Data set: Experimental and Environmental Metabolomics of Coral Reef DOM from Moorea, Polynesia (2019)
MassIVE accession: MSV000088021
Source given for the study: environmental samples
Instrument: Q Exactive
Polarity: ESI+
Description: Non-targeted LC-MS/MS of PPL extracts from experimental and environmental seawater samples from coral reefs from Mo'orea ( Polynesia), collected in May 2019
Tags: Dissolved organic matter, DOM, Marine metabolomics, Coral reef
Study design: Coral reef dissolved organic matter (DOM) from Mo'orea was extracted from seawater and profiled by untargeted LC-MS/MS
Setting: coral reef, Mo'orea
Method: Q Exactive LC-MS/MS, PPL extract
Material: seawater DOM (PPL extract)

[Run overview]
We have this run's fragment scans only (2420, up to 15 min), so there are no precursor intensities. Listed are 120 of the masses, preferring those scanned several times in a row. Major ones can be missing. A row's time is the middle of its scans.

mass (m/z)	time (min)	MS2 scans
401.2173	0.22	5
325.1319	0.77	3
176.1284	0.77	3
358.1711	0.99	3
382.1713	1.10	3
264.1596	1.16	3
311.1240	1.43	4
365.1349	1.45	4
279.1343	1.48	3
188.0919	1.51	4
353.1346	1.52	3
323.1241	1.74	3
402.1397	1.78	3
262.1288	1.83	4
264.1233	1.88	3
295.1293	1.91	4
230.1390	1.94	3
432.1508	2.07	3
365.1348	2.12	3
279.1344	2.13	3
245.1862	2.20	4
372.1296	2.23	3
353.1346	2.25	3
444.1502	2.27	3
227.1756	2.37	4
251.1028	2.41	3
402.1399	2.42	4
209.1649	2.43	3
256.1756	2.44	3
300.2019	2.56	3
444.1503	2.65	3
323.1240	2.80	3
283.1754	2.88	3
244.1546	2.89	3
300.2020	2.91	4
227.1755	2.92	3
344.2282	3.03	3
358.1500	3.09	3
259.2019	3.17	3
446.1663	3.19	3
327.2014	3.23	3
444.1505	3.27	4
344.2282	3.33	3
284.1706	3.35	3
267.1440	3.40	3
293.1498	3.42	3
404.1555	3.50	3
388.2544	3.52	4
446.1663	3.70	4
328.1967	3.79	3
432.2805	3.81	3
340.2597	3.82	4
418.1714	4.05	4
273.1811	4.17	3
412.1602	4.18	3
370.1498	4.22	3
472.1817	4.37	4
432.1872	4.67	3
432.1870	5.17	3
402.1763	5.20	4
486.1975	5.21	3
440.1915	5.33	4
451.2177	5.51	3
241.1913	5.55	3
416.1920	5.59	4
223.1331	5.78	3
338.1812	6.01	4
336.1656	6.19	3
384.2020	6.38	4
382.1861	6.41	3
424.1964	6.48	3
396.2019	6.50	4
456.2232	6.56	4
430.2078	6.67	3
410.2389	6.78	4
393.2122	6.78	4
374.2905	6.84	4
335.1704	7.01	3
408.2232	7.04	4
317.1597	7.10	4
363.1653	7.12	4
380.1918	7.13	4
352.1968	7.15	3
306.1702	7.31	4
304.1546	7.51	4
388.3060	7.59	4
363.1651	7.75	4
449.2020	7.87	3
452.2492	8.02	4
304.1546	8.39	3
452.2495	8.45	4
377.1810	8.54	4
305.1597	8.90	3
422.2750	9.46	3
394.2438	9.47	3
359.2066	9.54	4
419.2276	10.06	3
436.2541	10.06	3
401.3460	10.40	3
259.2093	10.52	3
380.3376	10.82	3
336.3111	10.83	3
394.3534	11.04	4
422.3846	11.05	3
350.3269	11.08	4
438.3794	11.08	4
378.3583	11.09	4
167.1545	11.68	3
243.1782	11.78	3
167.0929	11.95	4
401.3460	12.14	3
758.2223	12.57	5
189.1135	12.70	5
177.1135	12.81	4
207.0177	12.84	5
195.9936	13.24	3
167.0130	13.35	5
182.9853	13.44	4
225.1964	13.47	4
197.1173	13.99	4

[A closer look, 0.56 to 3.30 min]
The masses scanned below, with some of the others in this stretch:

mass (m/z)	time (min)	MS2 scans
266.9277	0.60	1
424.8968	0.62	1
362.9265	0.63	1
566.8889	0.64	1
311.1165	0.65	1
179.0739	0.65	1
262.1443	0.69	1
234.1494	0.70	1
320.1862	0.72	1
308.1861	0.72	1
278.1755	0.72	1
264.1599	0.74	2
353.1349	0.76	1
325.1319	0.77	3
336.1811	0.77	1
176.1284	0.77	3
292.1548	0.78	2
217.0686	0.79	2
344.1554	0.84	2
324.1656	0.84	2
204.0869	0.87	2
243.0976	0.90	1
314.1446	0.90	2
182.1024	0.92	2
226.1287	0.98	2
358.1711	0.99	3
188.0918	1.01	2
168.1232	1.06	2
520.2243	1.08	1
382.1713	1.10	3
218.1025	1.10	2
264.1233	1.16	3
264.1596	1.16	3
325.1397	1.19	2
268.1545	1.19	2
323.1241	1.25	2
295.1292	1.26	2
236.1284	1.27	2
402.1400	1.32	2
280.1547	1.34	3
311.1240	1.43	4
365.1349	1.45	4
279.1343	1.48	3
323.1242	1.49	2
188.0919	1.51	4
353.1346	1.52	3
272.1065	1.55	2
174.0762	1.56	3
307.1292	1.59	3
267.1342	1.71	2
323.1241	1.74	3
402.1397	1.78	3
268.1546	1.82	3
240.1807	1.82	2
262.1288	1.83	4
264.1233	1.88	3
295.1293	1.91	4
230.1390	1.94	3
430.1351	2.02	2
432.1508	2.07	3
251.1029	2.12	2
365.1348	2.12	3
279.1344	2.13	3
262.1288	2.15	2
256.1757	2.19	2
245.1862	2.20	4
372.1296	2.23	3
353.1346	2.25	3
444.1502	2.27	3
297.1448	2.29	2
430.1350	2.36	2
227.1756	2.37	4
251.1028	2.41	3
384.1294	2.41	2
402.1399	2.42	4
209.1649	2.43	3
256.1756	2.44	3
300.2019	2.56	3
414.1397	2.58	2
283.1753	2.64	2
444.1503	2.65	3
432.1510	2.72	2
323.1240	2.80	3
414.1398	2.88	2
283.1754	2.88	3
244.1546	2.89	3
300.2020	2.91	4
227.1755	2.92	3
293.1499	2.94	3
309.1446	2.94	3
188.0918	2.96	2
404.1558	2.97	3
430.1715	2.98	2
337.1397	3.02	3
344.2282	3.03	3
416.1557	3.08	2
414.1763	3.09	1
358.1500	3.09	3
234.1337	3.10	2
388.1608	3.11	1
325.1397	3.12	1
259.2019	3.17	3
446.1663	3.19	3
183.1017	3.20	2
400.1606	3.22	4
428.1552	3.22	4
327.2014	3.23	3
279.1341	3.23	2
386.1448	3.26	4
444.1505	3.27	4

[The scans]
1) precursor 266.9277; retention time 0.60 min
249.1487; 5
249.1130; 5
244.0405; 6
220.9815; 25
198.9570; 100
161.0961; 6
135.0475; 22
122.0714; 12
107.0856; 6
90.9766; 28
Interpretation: Reads as inorganic or metal-containing ion.

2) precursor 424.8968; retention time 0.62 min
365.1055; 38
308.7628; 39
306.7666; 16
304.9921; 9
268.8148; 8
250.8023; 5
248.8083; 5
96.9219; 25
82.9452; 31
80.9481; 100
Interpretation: Reads as inorganic or metal-containing ion.

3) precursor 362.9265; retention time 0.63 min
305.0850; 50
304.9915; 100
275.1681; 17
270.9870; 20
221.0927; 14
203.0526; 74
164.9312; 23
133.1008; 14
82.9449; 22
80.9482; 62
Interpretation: Reads as salt cluster ion.

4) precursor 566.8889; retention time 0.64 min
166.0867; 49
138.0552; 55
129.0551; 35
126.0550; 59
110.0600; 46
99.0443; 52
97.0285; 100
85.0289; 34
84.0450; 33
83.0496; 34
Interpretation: Reads as salt cluster ion. A better scan would help confirm this.

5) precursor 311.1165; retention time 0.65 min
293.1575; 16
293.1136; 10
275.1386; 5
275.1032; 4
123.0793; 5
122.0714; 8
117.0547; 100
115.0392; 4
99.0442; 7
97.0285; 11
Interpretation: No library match. No formula scored well. Fragments with one fitting formula: 122.0714 C6H8N3+, 117.0547 C5H9O3+, 99.0442 C5H7O2+, 97.0285 C5H5O2+.

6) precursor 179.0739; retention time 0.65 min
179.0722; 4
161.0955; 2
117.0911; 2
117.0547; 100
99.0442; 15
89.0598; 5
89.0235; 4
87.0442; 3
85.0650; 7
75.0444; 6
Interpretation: Ion C7H15O3S+, likely [M]+ of C7H15O3S; structure open.
Ranked candidates for C7H15O3S [M]+:
(4-carboxy-3-hydroxybutyl)-dimethylsulfanium, C[S+](C)CCC(O)CC(=O)O (0.41)
COC(=O)C(O)CC[S+](C)C (in silico) (0.03)
something else (0.56)
Assigned peaks:
75.0444 = C3H7O2+
85.0650 = C5H9O+ loss of C2H6O2S
89.0235 = C3H5O3+ loss of C4H10S
89.0598 = C4H9O2+ loss of C3H6OS
99.0442 = C5H7O2+
117.0547 = C5H9O3+ loss of C2H6S
179.0722 = C7H15O3S+ (precursor)

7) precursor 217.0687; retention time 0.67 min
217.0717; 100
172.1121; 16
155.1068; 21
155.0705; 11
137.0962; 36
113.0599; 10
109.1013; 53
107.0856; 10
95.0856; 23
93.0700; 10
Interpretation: Tentative composition C7H14NaO6+. A better scan would help confirm this.

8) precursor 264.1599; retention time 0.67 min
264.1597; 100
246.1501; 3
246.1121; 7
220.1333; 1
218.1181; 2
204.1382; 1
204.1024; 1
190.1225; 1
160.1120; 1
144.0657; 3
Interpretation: Composition C15H22NO3+; not identified further.
Assigned peaks:
144.0657 = C6H10NO3+
160.1120 = C11H14N+
190.1225 = C12H16NO+ loss of C3H6O2
204.1024 = C12H14NO2+ loss of C3H8O
204.1382 = C13H18NO+ loss of C2H4O2
218.1181 = C13H16NO2+ loss of C2H6O
220.1333 = C13H18NO2+ loss of C2H4O
246.1501 = C15H20NO2+ loss of H2O
264.1597 = C15H22NO3+ (precursor)

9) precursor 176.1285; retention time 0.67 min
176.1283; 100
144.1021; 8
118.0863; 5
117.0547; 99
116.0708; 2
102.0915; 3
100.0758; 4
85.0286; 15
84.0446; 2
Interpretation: Ion C8H18NO3+, likely [M]+ of C8H18NO3; structure open.
Ranked candidates for C8H18NO3 [M]+:
[(2R)-2-hydroxy-4-methoxy-4-oxobutyl]-trimethylazanium, COC(=O)CC(O)C[N+](C)(C)C (0.47)
something else (0.53)
Assigned peaks:
85.0286 = C4H5O2+
117.0547 = C5H9O3+ loss of C3H9N
118.0863 = C5H12NO2+ loss of C3H6O
144.1021 = C7H14NO2+ loss of CH4O
176.1283 = C8H18NO3+ (precursor)

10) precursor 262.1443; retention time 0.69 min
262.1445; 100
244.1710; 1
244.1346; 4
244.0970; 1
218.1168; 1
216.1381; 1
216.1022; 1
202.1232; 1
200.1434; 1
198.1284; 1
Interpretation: Composition C15H20NO3+; not identified further.

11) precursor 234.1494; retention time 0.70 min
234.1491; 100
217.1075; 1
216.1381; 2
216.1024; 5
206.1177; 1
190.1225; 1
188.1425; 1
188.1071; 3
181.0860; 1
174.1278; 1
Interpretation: Composition C14H20NO2+; not identified further.
Assigned peaks:
174.1278 = C12H16N+ loss of C2H4O2
188.1071 = C12H14NO+ loss of C2H6O
190.1225 = C12H16NO+ loss of C2H4O
206.1177 = C12H16NO2+ loss of C2H4
216.1381 = C14H18NO+ loss of H2O
234.1491 = C14H20NO2+ (precursor)

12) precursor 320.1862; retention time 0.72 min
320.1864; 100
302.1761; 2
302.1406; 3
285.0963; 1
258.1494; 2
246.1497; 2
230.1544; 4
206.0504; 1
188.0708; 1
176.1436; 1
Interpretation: Tentative composition C18H26NO4+.
Assigned peaks:
176.1436 = C12H18N+
188.0708 = C11H10NO2+
230.1544 = C15H20NO+ loss of C3H6O3
246.1497 = C15H20NO2+ loss of C3H6O2
258.1494 = C16H20NO2+ loss of C2H6O2
302.1761 = C18H24NO3+ loss of H2O
320.1864 = C18H26NO4+ (precursor)

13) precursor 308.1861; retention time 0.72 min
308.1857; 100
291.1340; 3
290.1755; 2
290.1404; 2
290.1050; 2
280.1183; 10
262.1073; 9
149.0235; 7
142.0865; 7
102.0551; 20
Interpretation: Ion C17H26NO4+, likely [M+H]+ of C17H25NO4; structure open.
Assigned peaks:
102.0551 = C4H8NO2+
142.0865 = C7H12NO2+
149.0235 = C8H5O3+
290.1755 = C17H24NO3+ loss of H2O
308.1857 = C17H26NO4+ (precursor)

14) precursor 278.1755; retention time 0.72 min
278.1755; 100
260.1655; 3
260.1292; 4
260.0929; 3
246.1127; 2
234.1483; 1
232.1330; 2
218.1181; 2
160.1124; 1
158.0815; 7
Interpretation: Tentative composition C16H24NO3+.
Assigned peaks:
158.0815 = C7H12NO3+
160.1124 = C11H14N+
218.1181 = C13H16NO2+ loss of C3H8O
232.1330 = C14H18NO2+ loss of C2H6O
234.1483 = C14H20NO2+ loss of C2H4O
260.1655 = C16H22NO2+ loss of H2O
278.1755 = C16H24NO3+ (precursor)

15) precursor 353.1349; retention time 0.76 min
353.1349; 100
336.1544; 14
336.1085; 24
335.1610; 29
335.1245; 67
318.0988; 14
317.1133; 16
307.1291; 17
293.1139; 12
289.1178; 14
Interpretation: Tentative composition C16H21N2O7+.
Assigned peaks:
289.1178 = C15H17N2O4+ loss of CH2O2 + H2O
293.1139 = C14H17N2O5+ loss of C2H4O2
307.1291 = C15H19N2O5+ loss of CH2O2
317.1133 = C16H17N2O5+ loss of 2 H2O
335.1245 = C16H19N2O6+ loss of H2O
336.1085 = C16H18NO7+ loss of NH3
353.1349 = C16H21N2O7+ (precursor)

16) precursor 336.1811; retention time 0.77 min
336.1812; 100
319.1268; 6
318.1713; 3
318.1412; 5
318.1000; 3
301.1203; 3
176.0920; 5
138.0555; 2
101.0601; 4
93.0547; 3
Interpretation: Ion C18H26NO5+, likely [M+H]+ of C18H25NO5; structure open. A better scan would help confirm this.
Assigned peaks:
93.0547 = C3H9O3+
101.0601 = C5H9O2+
138.0555 = C7H8NO2+
176.0920 = C7H14NO4+
318.1713 = C18H24NO4+ loss of H2O
336.1812 = C18H26NO5+ (precursor)

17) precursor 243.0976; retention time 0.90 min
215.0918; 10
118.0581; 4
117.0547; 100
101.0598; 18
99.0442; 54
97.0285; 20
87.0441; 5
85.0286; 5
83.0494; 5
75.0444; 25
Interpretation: Tentatively Thymidine, Cc1cn(C2CC(O)C(CO)O2)c(=O)[nH]c1=O (C10H14N2O5, [M+H]+).
Ranked candidates for C10H14N2O5 [M+H]+:
Thymidine, Cc1cn(C2CC(O)C(CO)O2)c(=O)[nH]c1=O (0.56)
COC1OC(C(=O)C=[N+]=[N-])C2OC(C)(C)OC12 (0.09)
Cc1cn(C2OCC(CO)C2O)c(=O)[nH]c1=O (0.03)
something else (0.32)
Assigned peaks:
75.0444 = C3H7O2+
83.0494 = C5H7O+
85.0286 = C4H5O2+
87.0441 = C4H7O2+
97.0285 = C5H5O2+
99.0442 = C5H7O2+
101.0598 = C5H9O2+
117.0547 = C5H9O3+

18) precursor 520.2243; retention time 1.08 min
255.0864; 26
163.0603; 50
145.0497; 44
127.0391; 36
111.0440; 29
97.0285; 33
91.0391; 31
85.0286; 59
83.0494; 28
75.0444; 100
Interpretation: Ion C19H38NO15+, likely [M+NH4]+ of C19H34O15; structure open. Class: Organooxygen compounds.
Assigned peaks:
75.0444 = C3H7O2+
83.0494 = C5H7O+
85.0286 = C4H5O2+
91.0391 = C3H7O3+
97.0285 = C5H5O2+
111.0440 = C6H7O2+
127.0391 = C6H7O3+
145.0497 = C6H9O4+
163.0603 = C6H11O5+
255.0864 = C12H15O6+

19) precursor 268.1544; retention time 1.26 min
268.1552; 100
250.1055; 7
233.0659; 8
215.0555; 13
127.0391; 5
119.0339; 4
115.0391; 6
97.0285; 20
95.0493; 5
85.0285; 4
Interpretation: Tentative composition C14H22NO4+.

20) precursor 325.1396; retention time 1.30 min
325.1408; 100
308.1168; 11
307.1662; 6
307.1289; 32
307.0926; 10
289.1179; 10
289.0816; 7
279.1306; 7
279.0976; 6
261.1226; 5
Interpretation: Ion C15H21N2O6+, likely [M+H]+ of C15H20N2O6; structure open.
Assigned peaks:
279.0976 = C13H15N2O5+ loss of C2H6O
289.1179 = C15H17N2O4+ loss of 2 H2O
307.1289 = C15H19N2O5+ loss of H2O
325.1408 = C15H21N2O6+ (precursor)

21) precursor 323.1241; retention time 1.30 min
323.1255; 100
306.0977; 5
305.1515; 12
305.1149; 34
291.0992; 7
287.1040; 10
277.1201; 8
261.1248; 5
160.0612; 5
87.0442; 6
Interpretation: Composition C15H19N2O6+; not identified further.

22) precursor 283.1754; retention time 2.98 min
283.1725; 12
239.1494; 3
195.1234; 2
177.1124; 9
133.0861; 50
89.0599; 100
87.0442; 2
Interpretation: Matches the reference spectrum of Hexaethylene glycol. Formula C12H26O7, ion [M+H]+, structure OCCOCCOCCOCCOCCOCCO.
Assigned peaks:
87.0442 = C4H7O2+
89.0599 = C4H9O2+
133.0861 = C6H13O3+
177.1124 = C8H17O4+
195.1234 = C8H19O5+ loss of C4H8O2
239.1494 = C10H23O6+ loss of C2H4O
283.1725 = C12H27O7+ (precursor)

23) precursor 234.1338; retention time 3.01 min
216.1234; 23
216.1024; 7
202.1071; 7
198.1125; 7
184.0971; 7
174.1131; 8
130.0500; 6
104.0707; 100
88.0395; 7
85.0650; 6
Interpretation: Ion C10H20NO5+, likely [M+H]+ of C10H19NO5; structure open.
Assigned peaks:
85.0650 = C5H9O+
88.0395 = C3H6NO2+
104.0707 = C4H10NO2+
130.0500 = C5H8NO3+
174.1131 = C8H16NO3+ loss of C2H4O2
184.0971 = C9H14NO3+
198.1125 = C10H16NO3+ loss of 2 H2O
202.1071 = C9H16NO4+ loss of CH4O
216.1234 = C10H18NO4+ loss of H2O

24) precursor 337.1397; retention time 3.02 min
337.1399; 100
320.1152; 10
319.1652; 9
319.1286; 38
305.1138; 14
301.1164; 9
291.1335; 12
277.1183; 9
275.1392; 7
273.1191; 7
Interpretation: Tentative composition C16H21N2O6+.
Assigned peaks:
275.1392 = C15H19N2O3+ loss of CH2O3
277.1183 = C14H17N2O4+ loss of C2H4O2
291.1335 = C15H19N2O4+ loss of CH2O2
305.1138 = C15H17N2O5+ loss of CH4O
319.1286 = C16H19N2O5+ loss of H2O
337.1399 = C16H21N2O6+ (precursor)

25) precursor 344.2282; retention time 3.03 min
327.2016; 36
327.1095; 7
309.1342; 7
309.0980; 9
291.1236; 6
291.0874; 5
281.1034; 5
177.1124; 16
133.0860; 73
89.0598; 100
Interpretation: [M+NH4]+ of C14H30O8: heptaethylene glycol, OCCOCCOCCOCCOCCOCCOCCO, or an isomer much like it.
Ranked candidates for C14H30O8 [M+NH4]+:
heptaethylene glycol, OCCOCCOCCOCCOCCOCCOCCO (0.15)
something else (0.85)
Assigned peaks:
89.0598 = C4H9O2+
133.0860 = C6H13O3+
177.1124 = C8H17O4+
327.2016 = C14H31O8+ loss of NH3

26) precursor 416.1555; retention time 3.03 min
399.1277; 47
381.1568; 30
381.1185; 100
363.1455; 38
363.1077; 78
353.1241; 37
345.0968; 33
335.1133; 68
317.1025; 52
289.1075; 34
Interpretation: Ion C18H26NO10+, likely [M+NH4]+ of C18H22O10; structure open.
Assigned peaks:
289.1075 = C16H17O5+
317.1025 = C17H17O6+
335.1133 = C17H19O7+
345.0968 = C18H17O7+
353.1241 = C17H21O8+ loss of CH5NO2
363.1077 = C18H19O8+ loss of 2 H2O + NH3
381.1185 = C18H21O9+ loss of H2O + NH3

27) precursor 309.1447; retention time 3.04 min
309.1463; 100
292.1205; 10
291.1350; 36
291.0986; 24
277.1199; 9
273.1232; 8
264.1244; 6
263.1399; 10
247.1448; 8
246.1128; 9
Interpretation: Composition C15H21N2O5+; not identified further.
Assigned peaks:
246.1128 = C14H16NO3+ loss of CH5NO2
247.1448 = C14H19N2O2+ loss of CH2O3
263.1399 = C14H19N2O3+ loss of CH2O2
273.1232 = C15H17N2O3+ loss of 2 H2O
291.1350 = C15H19N2O4+ loss of H2O
309.1463 = C15H21N2O5+ (precursor)

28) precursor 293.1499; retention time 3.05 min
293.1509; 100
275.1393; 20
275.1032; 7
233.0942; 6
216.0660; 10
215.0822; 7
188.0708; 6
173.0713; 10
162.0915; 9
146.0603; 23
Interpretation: Composition C15H21N2O4+; not identified further.
Ranked candidates for C15H20N2O4 [M+H]+:
Epiderstatin, CC1CC(C)C(O)=NC1=CC(=O)CC1CC(=O)N=C(O)C1 (0.07)
Bripiodionen, CC(C)C1OC(=C2C(=O)C(CC(N)=O)N=C2O)C=CC1C (0.03)
something else (0.90)
Assigned peaks:
146.0603 = C9H8NO+
162.0915 = C10H12NO+
173.0713 = C10H9N2O+
188.0708 = C11H10NO2+
215.0822 = C12H11N2O2+
216.0660 = C12H10NO3+
275.1393 = C15H19N2O3+ loss of H2O
293.1509 = C15H21N2O4+ (precursor)

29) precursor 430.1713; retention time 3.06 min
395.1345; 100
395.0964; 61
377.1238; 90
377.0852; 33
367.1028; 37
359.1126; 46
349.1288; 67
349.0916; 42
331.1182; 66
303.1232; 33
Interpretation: Ion C19H28NO10+, likely [M+NH4]+ of C19H24O10; structure open.
Assigned peaks:
303.1232 = C17H19O5+
331.1182 = C18H19O6+
349.0916 = C17H17O8+
349.1288 = C18H21O7+
359.1126 = C19H19O7+
367.1028 = C17H19O9+
377.1238 = C19H21O8+ loss of 2 H2O + NH3
395.1345 = C19H23O9+ loss of H2O + NH3

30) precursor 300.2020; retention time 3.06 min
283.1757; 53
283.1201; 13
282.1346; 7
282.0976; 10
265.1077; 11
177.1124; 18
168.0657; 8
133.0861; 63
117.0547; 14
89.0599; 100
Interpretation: Elutes with scan 22, and together they fit one molecule, C12H26O7, as [M+H]+ there and [M+NH4]+ here. C12H26O7, seen as [M+NH4]+; assigned to Hexaethylene glycol, OCCOCCOCCOCCOCCOCCO. Class: Organooxygen compounds.
Ranked candidates for C12H26O7 [M+NH4]+:
Hexaethylene glycol, OCCOCCOCCOCCOCCOCCO (0.91)
something else (0.09)
Assigned peaks:
89.0599 = C4H9O2+
117.0547 = C5H9O3+
133.0861 = C6H13O3+
283.1757 = C12H27O7+ loss of NH3

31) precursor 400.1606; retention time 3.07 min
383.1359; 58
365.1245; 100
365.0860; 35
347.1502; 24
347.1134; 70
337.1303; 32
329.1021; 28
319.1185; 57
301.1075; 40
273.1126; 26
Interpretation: Ion C18H26NO9+, likely [M+NH4]+ of C18H22O9; structure open.
Assigned peaks:
273.1126 = C16H17O4+
301.1075 = C17H17O5+
319.1185 = C17H19O6+
329.1021 = C18H17O6+
347.1134 = C18H19O7+ loss of 2 H2O + NH3
365.1245 = C18H21O8+ loss of H2O + NH3

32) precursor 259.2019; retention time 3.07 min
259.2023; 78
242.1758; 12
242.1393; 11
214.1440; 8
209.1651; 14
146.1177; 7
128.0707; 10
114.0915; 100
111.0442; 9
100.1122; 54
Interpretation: Ion C13H27N2O3+, likely [M+H]+ of C13H26N2O3; structure open. Class: Fatty Acyls.
Assigned peaks:
100.1122 = C6H14N+
111.0442 = C6H7O2+
114.0915 = C6H12NO+
128.0707 = C6H10NO2+
146.1177 = C7H16NO2+
209.1651 = C12H21N2O+
214.1440 = C11H20NO3+ loss of C2H7N
242.1758 = C13H24NO3+ loss of NH3
259.2023 = C13H27N2O3+ (precursor)

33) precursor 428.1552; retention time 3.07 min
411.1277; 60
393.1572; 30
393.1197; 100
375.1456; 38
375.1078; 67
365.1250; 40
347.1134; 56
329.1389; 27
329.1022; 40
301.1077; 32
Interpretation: Ion C19H26NO10+, likely [M+NH4]+ of C19H22O10; structure open.
Assigned peaks:
301.1077 = C17H17O5+
329.1022 = C18H17O6+
347.1134 = C18H19O7+
375.1078 = C19H19O8+ loss of 2 H2O + NH3
393.1197 = C19H21O9+ loss of H2O + NH3

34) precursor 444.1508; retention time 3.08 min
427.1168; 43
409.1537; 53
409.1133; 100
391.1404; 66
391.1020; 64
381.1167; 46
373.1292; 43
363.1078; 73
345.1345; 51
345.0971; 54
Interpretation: Ion C19H26NO11+, likely [M+NH4]+ of C19H22O11; structure open.
Assigned peaks:
345.0971 = C18H17O7+
363.1078 = C18H19O8+
391.1020 = C19H19O9+ loss of 2 H2O + NH3
409.1133 = C19H21O10+ loss of H2O + NH3

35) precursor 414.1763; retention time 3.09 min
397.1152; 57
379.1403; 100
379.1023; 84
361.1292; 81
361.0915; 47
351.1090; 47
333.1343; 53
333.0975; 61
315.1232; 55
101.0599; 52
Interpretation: Ion C19H28NO9+, likely [M+NH4]+ of C19H24O9; structure open.
Assigned peaks:
101.0599 = C5H9O2+
315.1232 = C18H19O5+
333.0975 = C17H17O7+
333.1343 = C18H21O6+
351.1090 = C17H19O8+
361.1292 = C19H21O7+ loss of 2 H2O + NH3
379.1403 = C19H23O8+ loss of H2O + NH3

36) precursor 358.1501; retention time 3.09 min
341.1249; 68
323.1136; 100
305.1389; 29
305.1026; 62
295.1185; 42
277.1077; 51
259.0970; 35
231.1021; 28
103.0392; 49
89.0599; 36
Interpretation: Composition C16H24NO8+; not identified further.
Assigned peaks:
89.0599 = C4H9O2+
103.0392 = C4H7O3+
231.1021 = C14H15O3+
259.0970 = C15H15O4+
277.1077 = C15H17O5+
295.1185 = C15H19O6+ loss of CH5NO2
305.1026 = C16H17O6+ loss of 2 H2O + NH3
323.1136 = C16H19O7+ loss of H2O + NH3

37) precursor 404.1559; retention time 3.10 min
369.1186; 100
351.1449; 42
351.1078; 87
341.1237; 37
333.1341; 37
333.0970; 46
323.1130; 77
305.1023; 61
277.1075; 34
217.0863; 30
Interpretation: Ion C17H26NO10+, likely [M+NH4]+ of C17H22O10; structure open.
Assigned peaks:
217.0863 = C13H13O3+
277.1075 = C15H17O5+
305.1023 = C16H17O6+
323.1130 = C16H19O7+
333.0970 = C17H17O7+
341.1237 = C16H21O8+ loss of CH5NO2
351.1078 = C17H19O8+ loss of 2 H2O + NH3
369.1186 = C17H21O9+ loss of H2O + NH3

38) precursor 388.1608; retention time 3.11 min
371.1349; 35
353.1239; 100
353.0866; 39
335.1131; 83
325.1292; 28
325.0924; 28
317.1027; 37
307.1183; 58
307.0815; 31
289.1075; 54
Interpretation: Ion C17H26NO9+, likely [M+NH4]+ of C17H22O9; structure open.
Assigned peaks:
289.1075 = C16H17O5+
307.0815 = C15H15O7+
307.1183 = C16H19O6+
317.1027 = C17H17O6+
325.0924 = C15H17O8+
325.1292 = C16H21O7+ loss of CH5NO2
335.1131 = C17H19O7+ loss of 2 H2O + NH3
353.1239 = C17H21O8+ loss of H2O + NH3
371.1349 = C17H23O9+ loss of NH3

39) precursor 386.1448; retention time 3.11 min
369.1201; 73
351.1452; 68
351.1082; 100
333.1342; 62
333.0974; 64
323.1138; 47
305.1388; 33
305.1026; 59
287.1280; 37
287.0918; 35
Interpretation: Ion C17H24NO9+, likely [M+NH4]+ of C17H20O9; structure open.
Assigned peaks:
287.0918 = C16H15O5+
305.1026 = C16H17O6+
323.1138 = C16H19O7+ loss of CH5NO2
333.0974 = C17H17O7+ loss of 2 H2O + NH3
351.1082 = C17H19O8+ loss of H2O + NH3

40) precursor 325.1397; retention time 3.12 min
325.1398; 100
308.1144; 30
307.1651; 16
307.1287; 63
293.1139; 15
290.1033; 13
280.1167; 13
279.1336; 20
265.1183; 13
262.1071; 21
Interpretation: Composition C15H21N2O6+; not identified further.
Assigned peaks:
262.1071 = C14H16NO4+ loss of CH5NO2
265.1183 = C13H17N2O4+ loss of C2H4O2
279.1336 = C14H19N2O4+ loss of CH2O2
290.1033 = C15H16NO5+ loss of H2O + NH3
293.1139 = C14H17N2O5+ loss of CH4O
307.1287 = C15H19N2O5+ loss of H2O
325.1398 = C15H21N2O6+ (precursor)

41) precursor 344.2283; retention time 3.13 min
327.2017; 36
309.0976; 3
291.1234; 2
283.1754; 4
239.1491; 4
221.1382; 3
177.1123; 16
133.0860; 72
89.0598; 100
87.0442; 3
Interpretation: C14H30O8, seen as [M+NH4]+; assigned to heptaethylene glycol, OCCOCCOCCOCCOCCOCCOCCO. Class: Organooxygen compounds.
Ranked candidates for C14H30O8 [M+NH4]+:
heptaethylene glycol, OCCOCCOCCOCCOCCOCCOCCO (0.95)
something else (0.05)
Assigned peaks:
89.0598 = C4H9O2+
133.0860 = C6H13O3+
177.1123 = C8H17O4+
327.2017 = C14H31O8+ loss of NH3

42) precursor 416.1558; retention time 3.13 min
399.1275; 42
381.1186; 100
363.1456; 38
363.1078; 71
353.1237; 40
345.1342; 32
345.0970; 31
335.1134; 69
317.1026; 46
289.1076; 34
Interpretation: Ion C18H26NO10+, likely [M+NH4]+ of C18H22O10; structure open.
Assigned peaks:
289.1076 = C16H17O5+
317.1026 = C17H17O6+
335.1134 = C17H19O7+
345.0970 = C18H17O7+
353.1237 = C17H21O8+ loss of CH5NO2
363.1078 = C18H19O8+ loss of 2 H2O + NH3
381.1186 = C18H21O9+ loss of H2O + NH3

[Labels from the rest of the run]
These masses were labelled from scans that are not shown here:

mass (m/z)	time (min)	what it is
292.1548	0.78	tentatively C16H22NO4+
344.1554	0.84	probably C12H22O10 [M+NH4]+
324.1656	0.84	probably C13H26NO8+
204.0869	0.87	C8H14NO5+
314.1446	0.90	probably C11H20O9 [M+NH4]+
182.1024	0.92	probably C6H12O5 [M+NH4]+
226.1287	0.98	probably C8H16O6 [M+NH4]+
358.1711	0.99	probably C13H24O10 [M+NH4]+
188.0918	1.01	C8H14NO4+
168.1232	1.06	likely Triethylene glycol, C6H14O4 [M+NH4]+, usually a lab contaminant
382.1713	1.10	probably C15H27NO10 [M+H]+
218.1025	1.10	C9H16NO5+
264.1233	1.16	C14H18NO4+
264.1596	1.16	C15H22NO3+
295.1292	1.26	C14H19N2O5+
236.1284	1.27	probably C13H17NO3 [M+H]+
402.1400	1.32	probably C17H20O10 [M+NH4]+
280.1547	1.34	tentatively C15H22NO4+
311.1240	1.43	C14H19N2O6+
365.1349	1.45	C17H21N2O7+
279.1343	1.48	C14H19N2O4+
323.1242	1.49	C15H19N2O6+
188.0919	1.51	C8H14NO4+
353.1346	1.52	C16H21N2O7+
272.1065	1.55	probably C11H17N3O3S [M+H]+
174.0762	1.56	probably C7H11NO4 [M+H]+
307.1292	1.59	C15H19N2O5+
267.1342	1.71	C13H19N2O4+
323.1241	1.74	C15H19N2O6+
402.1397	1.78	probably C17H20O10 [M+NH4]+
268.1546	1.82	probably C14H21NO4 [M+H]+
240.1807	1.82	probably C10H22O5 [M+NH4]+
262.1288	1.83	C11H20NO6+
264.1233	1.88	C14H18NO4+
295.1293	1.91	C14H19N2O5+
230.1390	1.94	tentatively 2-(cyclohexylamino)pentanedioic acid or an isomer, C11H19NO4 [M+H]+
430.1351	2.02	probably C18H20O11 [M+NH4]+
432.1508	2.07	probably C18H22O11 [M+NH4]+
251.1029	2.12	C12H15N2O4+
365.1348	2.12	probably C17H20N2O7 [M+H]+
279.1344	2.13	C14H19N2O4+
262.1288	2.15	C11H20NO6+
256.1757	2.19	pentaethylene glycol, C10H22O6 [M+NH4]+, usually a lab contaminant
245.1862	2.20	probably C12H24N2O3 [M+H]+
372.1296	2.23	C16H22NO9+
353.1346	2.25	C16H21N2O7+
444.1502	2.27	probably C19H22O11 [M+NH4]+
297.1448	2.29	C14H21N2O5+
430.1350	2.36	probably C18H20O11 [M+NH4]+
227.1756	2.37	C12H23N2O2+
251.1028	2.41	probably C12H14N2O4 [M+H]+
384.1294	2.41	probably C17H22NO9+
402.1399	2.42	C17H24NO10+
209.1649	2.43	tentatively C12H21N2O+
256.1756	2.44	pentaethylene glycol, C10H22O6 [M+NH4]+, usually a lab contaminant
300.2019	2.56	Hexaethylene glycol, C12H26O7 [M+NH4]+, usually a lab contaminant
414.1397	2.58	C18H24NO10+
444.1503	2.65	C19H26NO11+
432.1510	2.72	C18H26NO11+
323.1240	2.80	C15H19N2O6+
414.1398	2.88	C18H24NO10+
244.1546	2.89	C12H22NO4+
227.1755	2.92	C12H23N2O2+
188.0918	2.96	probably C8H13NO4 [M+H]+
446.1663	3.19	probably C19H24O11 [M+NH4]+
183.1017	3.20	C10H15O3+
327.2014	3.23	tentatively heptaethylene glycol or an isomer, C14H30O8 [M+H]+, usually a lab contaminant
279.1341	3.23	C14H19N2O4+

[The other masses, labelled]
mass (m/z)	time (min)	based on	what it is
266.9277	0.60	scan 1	probably an inorganic or metal-containing ion
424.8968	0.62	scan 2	probably an inorganic or metal-containing ion
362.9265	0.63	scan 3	probably a salt cluster ion
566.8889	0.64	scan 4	probably a salt cluster ion
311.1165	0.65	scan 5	not assigned
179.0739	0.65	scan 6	probably C7H15O3S [M]+
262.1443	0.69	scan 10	probably C15H20NO3+
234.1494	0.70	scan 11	C14H20NO2+
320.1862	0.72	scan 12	tentatively C18H26NO4+
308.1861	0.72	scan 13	probably C17H25NO4 [M+H]+
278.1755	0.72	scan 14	tentatively C16H24NO3+
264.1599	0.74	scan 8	C15H22NO3+
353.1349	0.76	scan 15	tentatively C16H21N2O7+
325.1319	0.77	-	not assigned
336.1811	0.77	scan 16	probably C18H25NO5 [M+H]+
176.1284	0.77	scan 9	probably C8H18NO3 [M]+
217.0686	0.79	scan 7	tentatively C7H14NaO6+
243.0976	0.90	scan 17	tentatively Thymidine, C10H14N2O5 [M+H]+
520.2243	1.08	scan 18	probably C19H34O15 [M+NH4]+
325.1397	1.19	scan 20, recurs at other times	probably C15H20N2O6 [M+H]+ (perhaps background, or a peak's tail)
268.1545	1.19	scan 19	tentatively C14H22NO4+
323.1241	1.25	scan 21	probably C15H19N2O6+
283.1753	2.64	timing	probably [M+H]+ of the molecule that gives 300.2019 (Hexaethylene glycol), usually a lab contaminant
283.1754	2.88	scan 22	putatively Hexaethylene glycol, C12H26O7 [M+H]+, usually a lab contaminant
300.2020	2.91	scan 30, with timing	probably [M+NH4]+ of the molecule that gives 283.1754 (putatively Hexaethylene glycol), usually a lab contaminant
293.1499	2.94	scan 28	C15H21N2O4+
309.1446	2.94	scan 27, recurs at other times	C15H21N2O5+ (perhaps background, or a peak's tail)
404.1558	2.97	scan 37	probably C17H22O10 [M+NH4]+
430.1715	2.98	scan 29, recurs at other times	probably C19H24O10 [M+NH4]+ (perhaps background, or a peak's tail)
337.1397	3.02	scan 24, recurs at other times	tentatively C16H21N2O6+ (perhaps background, or a peak's tail)
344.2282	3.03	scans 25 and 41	heptaethylene glycol or an isomer, C14H30O8 [M+NH4]+, usually a lab contaminant
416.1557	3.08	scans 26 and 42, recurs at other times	probably C18H22O10 [M+NH4]+ (perhaps background, or a peak's tail)
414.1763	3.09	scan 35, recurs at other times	probably C19H24O9 [M+NH4]+ (perhaps background, or a peak's tail)
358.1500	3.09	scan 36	C16H24NO8+
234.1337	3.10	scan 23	probably C10H19NO5 [M+H]+
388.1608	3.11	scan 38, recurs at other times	probably C17H22O9 [M+NH4]+ (perhaps background, or a peak's tail)
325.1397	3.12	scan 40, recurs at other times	C15H21N2O6+ (perhaps background, or a peak's tail)
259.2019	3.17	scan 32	probably C13H26N2O3 [M+H]+
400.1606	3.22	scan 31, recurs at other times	probably C18H22O9 [M+NH4]+ (perhaps background, or a peak's tail)
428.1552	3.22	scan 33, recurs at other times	probably C19H22O10 [M+NH4]+ (perhaps background, or a peak's tail)
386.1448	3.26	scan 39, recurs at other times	probably C17H20O9 [M+NH4]+ (perhaps background, or a peak's tail)
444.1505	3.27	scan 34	probably C19H22O11 [M+NH4]+

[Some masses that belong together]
- At 2.56 min, 2 masses probably come from one molecule, Hexaethylene glycol (C12H26O7), usually a lab contaminant: 300.2019 [M+NH4]+ and 283.1753 [M+H]+.
- At 2.88 min, 2 masses probably come from one molecule, putatively Hexaethylene glycol (C12H26O7), usually a lab contaminant: 283.1754 [M+H]+ and 300.2020 [M+NH4]+.